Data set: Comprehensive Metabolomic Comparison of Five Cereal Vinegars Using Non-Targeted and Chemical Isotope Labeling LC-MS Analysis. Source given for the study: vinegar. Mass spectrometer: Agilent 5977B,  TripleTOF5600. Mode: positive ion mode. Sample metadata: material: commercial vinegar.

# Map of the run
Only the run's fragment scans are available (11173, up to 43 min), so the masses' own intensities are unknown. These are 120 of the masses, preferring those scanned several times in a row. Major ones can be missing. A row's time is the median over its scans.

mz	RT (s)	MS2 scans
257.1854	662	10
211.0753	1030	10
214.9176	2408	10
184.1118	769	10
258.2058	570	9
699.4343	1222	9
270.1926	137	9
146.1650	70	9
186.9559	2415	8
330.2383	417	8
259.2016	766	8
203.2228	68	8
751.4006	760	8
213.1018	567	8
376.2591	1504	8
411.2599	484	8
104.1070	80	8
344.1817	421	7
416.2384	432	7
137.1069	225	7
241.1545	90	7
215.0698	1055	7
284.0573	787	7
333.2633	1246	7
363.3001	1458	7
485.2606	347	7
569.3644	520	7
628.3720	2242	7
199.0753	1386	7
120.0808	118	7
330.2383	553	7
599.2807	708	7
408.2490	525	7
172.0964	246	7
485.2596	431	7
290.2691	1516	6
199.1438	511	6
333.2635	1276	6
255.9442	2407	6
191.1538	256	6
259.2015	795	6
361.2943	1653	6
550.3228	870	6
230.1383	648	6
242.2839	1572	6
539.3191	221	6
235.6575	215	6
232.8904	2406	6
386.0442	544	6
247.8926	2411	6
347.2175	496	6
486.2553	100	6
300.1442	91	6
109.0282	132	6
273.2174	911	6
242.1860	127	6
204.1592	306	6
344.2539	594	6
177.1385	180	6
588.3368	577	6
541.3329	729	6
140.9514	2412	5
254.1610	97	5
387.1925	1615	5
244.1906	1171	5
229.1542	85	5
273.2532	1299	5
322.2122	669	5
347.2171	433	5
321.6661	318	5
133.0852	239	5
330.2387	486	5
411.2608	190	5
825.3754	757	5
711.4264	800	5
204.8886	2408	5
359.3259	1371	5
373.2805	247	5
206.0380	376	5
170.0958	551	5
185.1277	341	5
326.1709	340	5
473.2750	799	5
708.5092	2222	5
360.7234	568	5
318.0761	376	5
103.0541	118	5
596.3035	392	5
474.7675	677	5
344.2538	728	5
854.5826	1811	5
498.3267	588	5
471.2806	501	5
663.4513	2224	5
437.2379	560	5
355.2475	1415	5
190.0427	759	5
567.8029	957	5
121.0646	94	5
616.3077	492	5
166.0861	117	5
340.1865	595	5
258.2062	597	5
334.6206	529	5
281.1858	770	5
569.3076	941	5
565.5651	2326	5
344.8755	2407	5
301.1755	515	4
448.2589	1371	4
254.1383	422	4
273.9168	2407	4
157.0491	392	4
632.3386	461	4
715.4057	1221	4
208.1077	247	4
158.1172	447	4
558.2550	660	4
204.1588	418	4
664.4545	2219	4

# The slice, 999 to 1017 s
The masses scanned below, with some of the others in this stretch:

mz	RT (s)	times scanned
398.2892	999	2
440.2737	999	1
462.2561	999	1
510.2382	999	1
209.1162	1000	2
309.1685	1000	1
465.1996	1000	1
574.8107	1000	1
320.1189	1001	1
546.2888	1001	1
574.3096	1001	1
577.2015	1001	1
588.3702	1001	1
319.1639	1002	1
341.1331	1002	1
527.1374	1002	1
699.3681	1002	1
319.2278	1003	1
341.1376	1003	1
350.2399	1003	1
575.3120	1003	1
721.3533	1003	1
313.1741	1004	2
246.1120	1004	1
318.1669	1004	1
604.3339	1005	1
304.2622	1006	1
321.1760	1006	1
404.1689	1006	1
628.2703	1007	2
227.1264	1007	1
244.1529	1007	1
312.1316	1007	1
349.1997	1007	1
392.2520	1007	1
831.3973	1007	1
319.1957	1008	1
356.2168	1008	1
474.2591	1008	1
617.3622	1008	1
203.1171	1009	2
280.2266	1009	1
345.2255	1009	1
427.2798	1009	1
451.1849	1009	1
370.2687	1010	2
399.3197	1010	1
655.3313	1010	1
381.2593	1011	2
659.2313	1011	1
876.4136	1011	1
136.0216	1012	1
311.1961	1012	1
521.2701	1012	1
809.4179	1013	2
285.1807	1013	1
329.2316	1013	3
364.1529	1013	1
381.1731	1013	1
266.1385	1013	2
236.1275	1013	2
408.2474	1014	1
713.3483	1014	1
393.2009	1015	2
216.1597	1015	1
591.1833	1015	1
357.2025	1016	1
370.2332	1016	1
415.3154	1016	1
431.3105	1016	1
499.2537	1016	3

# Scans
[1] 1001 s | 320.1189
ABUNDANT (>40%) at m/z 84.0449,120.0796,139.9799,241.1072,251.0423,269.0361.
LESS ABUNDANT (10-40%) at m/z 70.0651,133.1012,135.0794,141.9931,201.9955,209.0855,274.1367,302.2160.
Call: Small ions: 84.0449 C4H6NO+, 70.0651 C4H8N+.

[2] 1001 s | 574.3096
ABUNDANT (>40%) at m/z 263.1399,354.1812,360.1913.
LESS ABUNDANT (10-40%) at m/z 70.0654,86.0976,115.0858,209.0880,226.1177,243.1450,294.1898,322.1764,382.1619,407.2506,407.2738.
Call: Small ions: 115.0858 C5H11N2O+, 86.0976 C5H12N+, 70.0654 C4H8N+.

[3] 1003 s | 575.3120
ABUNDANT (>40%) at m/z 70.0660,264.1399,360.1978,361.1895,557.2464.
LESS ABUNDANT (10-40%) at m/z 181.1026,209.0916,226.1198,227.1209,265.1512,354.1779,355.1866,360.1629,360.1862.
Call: Small ions: 70.0660 C4H8N+.

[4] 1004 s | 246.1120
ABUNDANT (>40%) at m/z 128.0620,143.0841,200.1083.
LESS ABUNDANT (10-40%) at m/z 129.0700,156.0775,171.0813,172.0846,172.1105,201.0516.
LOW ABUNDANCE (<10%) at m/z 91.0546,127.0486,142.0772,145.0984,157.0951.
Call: Composition C14H16NO3+; not identified further. (p = 1.00).
Assigned peaks:
- 200.1083: C13H14NO+ (CH2O2 lost)
- 171.0813: C12H11O+ (C2H5NO2 lost)
- 129.0700: C10H9+
- 128.0620: C10H8+•
- 91.0546: C7H7+

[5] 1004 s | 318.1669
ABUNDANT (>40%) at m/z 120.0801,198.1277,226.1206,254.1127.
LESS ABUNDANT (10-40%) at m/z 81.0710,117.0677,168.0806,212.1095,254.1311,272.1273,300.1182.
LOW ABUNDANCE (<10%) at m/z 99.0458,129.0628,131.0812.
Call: Best ion formula, uncertain: C16H25NNaO4+. (p = 0.68).
Assigned peaks:
- 272.1273: C14H19NNaO3+ (C2H6O lost)
- 226.1206: C13H17NNaO+ (C3H8O3 lost)
- 198.1277: C14H16N+
- 168.0806: C12H10N+
- 120.0801: C8H10N+
- 81.0710: C6H9+

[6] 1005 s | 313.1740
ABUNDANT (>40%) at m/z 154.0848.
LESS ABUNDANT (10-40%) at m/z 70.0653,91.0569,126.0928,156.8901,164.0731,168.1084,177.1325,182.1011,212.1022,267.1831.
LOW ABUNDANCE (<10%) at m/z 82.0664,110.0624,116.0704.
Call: Small ions: 116.0704 C5H10NO2+, 70.0653 C4H8N+.

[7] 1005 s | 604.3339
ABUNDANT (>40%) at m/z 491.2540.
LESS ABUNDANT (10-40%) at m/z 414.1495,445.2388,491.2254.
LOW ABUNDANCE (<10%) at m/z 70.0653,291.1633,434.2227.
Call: Best ion formula, uncertain: C33H47N3NaO6+. (p = 0.65).
Assigned peaks:
- 491.2254: C27H34NNaO6+•
- 70.0653: C4H8N+
Ranked candidates for C33H47N3O6 [M+Na]+:
- CCCCC(C)C(CC(=O)NC(Cc1ccccc1)C(=O)NC(Cc1ccccc1)C(=O)O)OC(=O)C(N)C(C)CC 10%
- other 90%

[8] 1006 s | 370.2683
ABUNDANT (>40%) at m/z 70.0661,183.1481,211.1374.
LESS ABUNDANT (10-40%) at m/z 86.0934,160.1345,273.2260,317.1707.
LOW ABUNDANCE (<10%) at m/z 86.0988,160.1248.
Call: Ion C19H36N3O4+, likely [M+H]+ of C19H35N3O4; structure open. (p = 0.94).
Assigned peaks:
- 183.1481: C10H19N2O+
- 160.1345: C8H18NO2+
- 70.0661: C4H8N+

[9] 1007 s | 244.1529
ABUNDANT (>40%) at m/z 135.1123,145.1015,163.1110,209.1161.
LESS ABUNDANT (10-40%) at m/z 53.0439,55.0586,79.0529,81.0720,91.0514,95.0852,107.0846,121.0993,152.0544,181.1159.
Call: Best ion formula, uncertain: C12H22NO4+. (p = 0.87).
Assigned peaks:
- 209.1161: C12H17O3+ (H2O + NH3 lost)
- 163.1110: C11H15O+
- 145.1015: C11H13+
- 107.0846: C8H11+
- 95.0852: C7H11+

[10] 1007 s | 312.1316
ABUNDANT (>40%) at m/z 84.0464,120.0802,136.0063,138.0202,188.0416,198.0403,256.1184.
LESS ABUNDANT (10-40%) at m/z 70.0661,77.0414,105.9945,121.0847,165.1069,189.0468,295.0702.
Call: Small ions: 70.0661 C4H8N+.

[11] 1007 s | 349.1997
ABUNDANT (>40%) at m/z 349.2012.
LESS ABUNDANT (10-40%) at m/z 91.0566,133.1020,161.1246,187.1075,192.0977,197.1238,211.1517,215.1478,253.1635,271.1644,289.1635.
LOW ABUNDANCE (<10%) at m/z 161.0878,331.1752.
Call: Ion C20H29O5+, likely [M+H]+ of C20H28O5; structure open.

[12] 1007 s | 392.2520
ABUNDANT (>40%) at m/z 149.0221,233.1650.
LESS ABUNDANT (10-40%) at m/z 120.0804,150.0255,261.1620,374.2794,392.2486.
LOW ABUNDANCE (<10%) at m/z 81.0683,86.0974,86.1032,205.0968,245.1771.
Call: Composition C19H35N3NaO4+; not identified further. Another ion of the same compound would help confirm this.

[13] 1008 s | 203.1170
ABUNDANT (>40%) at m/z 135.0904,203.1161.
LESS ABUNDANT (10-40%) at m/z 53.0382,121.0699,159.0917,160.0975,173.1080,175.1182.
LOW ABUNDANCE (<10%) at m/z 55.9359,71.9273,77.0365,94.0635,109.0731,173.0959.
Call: Mass differences fit CH2O to 173.1080. Small ions: 160.0975 C7H14NO3+, 159.0917 C10H11N2+, 53.0382 C4H5+.

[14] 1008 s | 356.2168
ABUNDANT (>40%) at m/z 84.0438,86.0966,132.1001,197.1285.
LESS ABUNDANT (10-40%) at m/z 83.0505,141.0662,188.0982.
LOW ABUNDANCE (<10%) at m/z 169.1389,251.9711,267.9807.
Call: Composition C17H30N3O5+; not identified further. (p = 1.00).
Assigned peaks:
- 197.1285: C10H17N2O2+
- 141.0662: C6H9N2O2+
- 86.0966: C5H12N+
- 84.0438: C4H6NO+

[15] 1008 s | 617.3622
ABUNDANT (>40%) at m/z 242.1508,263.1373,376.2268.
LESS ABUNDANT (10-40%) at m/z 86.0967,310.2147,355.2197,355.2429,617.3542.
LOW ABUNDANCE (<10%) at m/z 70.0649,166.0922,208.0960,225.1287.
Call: Small ions: 86.0967 C5H12N+, 70.0649 C4H8N+.

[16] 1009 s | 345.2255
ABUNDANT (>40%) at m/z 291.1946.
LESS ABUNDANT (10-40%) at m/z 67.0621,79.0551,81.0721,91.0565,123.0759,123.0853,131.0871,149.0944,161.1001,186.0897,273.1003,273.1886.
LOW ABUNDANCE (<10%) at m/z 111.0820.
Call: Ion C18H33O6+, likely [M+H]+ of C18H32O6; structure open. Much of the strong signal is not assigned to this ion.

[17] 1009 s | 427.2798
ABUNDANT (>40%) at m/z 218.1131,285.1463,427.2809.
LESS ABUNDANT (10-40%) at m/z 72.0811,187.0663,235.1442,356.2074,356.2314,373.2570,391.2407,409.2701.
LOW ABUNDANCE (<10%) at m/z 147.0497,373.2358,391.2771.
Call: Mass differences fit H2O to 409.2701. Small ions: 72.0811 C4H10N+.

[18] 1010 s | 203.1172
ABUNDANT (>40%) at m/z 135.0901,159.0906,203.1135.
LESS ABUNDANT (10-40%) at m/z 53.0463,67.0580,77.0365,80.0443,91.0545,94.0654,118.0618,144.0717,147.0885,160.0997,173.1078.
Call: Mass differences fit CH2O to 173.1078. Small ions: 94.0654 C6H8N+, 91.0545 C7H7+.

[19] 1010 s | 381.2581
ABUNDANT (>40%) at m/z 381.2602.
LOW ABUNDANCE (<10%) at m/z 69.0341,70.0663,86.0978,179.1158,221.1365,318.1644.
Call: Small ions: 70.0663 C4H8N+, 69.0341 C4H5O+.

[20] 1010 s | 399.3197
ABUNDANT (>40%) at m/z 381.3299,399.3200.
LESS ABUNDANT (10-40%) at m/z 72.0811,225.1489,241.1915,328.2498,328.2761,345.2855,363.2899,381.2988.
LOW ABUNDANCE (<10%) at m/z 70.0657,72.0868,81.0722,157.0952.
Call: Small ions: 72.0811 C4H10N+, 70.0657 C4H8N+.

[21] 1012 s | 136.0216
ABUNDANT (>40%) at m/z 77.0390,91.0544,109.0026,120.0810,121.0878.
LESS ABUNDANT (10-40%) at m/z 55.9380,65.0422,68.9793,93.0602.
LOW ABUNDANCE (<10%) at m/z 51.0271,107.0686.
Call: Small ions: 77.0390 C6H5+.

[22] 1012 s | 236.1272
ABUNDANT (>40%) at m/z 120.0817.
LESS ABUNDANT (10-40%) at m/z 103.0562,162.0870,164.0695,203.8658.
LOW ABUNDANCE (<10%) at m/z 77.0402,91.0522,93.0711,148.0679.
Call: Best ion formula, uncertain: C13H18NO3+. This spectrum alone may not be enough to confirm it. (p = 0.71).
Assigned peaks:
- 120.0817: C8H10N+
- 93.0711: C7H9+
Ranked candidates for C13H17NO3 [M+H]+:
- 2-(2-methylpropanoylamino)-3-phenylpropanoic acid, CC(C)C(=O)NC(Cc1ccccc1)C(=O)O 30%
- other 70%

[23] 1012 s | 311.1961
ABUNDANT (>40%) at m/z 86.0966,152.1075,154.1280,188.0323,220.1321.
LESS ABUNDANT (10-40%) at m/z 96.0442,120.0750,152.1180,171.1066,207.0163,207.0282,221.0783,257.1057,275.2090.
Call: Best ion formula, uncertain: C16H27N2O4+.

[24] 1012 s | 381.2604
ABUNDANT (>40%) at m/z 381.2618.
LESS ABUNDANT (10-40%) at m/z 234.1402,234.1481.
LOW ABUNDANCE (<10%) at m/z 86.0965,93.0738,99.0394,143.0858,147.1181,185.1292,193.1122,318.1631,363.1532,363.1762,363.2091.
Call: Small ions: 147.1181 C11H15+, 143.0858 C11H11+, 86.0965 C5H12N+.

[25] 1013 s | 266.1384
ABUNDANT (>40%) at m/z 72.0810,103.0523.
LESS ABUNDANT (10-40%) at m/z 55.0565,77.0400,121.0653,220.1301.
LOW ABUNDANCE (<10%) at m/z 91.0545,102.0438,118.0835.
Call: Small ions: 91.0545 C7H7+, 72.0810 C4H10N+.

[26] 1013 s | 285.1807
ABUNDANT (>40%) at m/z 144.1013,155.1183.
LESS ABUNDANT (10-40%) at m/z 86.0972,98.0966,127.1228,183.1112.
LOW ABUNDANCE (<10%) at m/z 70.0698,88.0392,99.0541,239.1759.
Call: Ion C14H25N2O4+, likely [M+H]+ of C14H24N2O4; structure open. (p = 0.87). Likely class: Carboxylic acids and derivatives.
Assigned peaks:
- 239.1759: C13H23N2O2+ (CH2O2 lost)
- 155.1183: C8H15N2O+
- 144.1013: C7H14NO2+
- 127.1228: C7H15N2+
- 98.0966: C6H12N+
- 88.0392: C3H6NO2+
- 86.0972: C5H12N+

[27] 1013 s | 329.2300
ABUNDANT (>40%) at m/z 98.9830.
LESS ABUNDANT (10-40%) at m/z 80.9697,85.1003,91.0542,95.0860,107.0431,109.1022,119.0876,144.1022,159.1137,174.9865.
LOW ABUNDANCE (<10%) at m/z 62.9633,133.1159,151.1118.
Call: Best ion formula, uncertain: C18H33O5+. This spectrum alone may not be enough to confirm it.

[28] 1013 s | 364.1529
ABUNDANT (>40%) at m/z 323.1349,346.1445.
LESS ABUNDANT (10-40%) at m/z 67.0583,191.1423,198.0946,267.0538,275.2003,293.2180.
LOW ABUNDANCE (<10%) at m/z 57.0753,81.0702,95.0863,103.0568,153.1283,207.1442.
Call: Mass differences fit H2O to 346.1445. Small ions: 153.1283 C10H17O+, 95.0863 C7H11+, 81.0702 C6H9+.

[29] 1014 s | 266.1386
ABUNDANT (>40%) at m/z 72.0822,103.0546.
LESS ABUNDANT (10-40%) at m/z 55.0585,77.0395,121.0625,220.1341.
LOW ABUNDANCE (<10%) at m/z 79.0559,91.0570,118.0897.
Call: Best ion formula, uncertain: C14H20NO4+. This spectrum alone may not be enough to confirm it.

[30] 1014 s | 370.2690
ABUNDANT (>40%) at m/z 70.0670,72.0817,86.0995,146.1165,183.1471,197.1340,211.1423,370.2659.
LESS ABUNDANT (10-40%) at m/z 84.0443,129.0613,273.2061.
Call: Composition C19H36N3O4+; not identified further. This scan alone may not settle the call.

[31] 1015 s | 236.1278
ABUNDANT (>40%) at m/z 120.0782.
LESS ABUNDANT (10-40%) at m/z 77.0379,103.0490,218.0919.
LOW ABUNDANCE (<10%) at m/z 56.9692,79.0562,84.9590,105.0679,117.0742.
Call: Best ion formula, uncertain: C13H18NO3+. This spectrum alone may not be enough to confirm it. (p = 0.69).
Assigned peaks:
- 77.0379: C6H5+

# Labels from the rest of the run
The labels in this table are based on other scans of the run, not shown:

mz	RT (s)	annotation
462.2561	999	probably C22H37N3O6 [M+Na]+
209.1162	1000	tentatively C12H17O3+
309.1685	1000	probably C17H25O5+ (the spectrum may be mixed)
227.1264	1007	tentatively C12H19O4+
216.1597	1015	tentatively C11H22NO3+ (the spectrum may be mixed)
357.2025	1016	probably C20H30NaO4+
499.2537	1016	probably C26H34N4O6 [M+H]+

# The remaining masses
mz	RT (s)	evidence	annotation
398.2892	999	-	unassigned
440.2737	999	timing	probably [M+H]+ of the molecule that gives 462.2561 (C22H37N3O6)
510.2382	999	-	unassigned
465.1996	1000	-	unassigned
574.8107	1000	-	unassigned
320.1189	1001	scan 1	unassigned
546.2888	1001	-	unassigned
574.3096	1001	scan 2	unassigned
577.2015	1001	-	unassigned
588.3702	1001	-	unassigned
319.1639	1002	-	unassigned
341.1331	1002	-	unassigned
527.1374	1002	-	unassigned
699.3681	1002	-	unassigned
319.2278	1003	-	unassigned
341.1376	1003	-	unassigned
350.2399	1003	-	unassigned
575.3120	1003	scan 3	unassigned
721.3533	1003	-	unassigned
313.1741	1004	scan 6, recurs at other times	unassigned (perhaps background, or a peak's tail)
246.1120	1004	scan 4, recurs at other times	C14H16NO3+ (perhaps background, or a peak's tail)
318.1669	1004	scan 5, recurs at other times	tentatively C16H25NNaO4+ (perhaps background, or a peak's tail)
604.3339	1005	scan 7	tentatively C33H47N3NaO6+
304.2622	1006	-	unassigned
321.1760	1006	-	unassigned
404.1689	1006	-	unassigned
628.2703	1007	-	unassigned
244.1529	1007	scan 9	tentatively C12H22NO4+
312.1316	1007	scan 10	unassigned
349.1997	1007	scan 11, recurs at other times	probably C20H28O5 [M+H]+ (perhaps background, or a peak's tail)
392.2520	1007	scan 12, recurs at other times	probably C19H35N3NaO4+ (perhaps background, or a peak's tail)
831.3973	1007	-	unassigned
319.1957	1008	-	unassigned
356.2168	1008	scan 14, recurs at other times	C17H30N3O5+ (perhaps background, or a peak's tail)
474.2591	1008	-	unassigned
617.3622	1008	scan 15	unassigned
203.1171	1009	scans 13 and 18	unassigned
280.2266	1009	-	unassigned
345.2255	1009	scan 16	probably C18H32O6 [M+H]+ (the spectrum may be mixed)
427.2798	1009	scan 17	unassigned
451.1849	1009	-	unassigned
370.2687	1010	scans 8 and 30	probably C19H35N3O4 [M+H]+
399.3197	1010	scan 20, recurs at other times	unassigned (perhaps background, or a peak's tail)
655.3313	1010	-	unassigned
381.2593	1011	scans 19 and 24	unassigned
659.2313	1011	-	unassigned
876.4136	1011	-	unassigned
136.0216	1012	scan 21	unassigned
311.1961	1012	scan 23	tentatively C16H27N2O4+
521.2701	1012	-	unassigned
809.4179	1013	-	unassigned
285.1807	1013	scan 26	probably C14H24N2O4 [M+H]+
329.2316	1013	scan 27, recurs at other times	tentatively C18H33O5+ (perhaps background, or a peak's tail)
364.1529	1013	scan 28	unassigned
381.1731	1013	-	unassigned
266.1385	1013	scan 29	tentatively C14H20NO4+
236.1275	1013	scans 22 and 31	tentatively C13H18NO3+
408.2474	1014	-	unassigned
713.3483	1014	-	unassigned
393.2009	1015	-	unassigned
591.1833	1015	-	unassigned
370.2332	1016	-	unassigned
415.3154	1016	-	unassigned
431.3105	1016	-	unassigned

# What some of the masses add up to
- At 999 s, 2 masses probably come from one molecule, C22H37N3O6: 462.2561 [M+Na]+ and 440.2737 [M+H]+.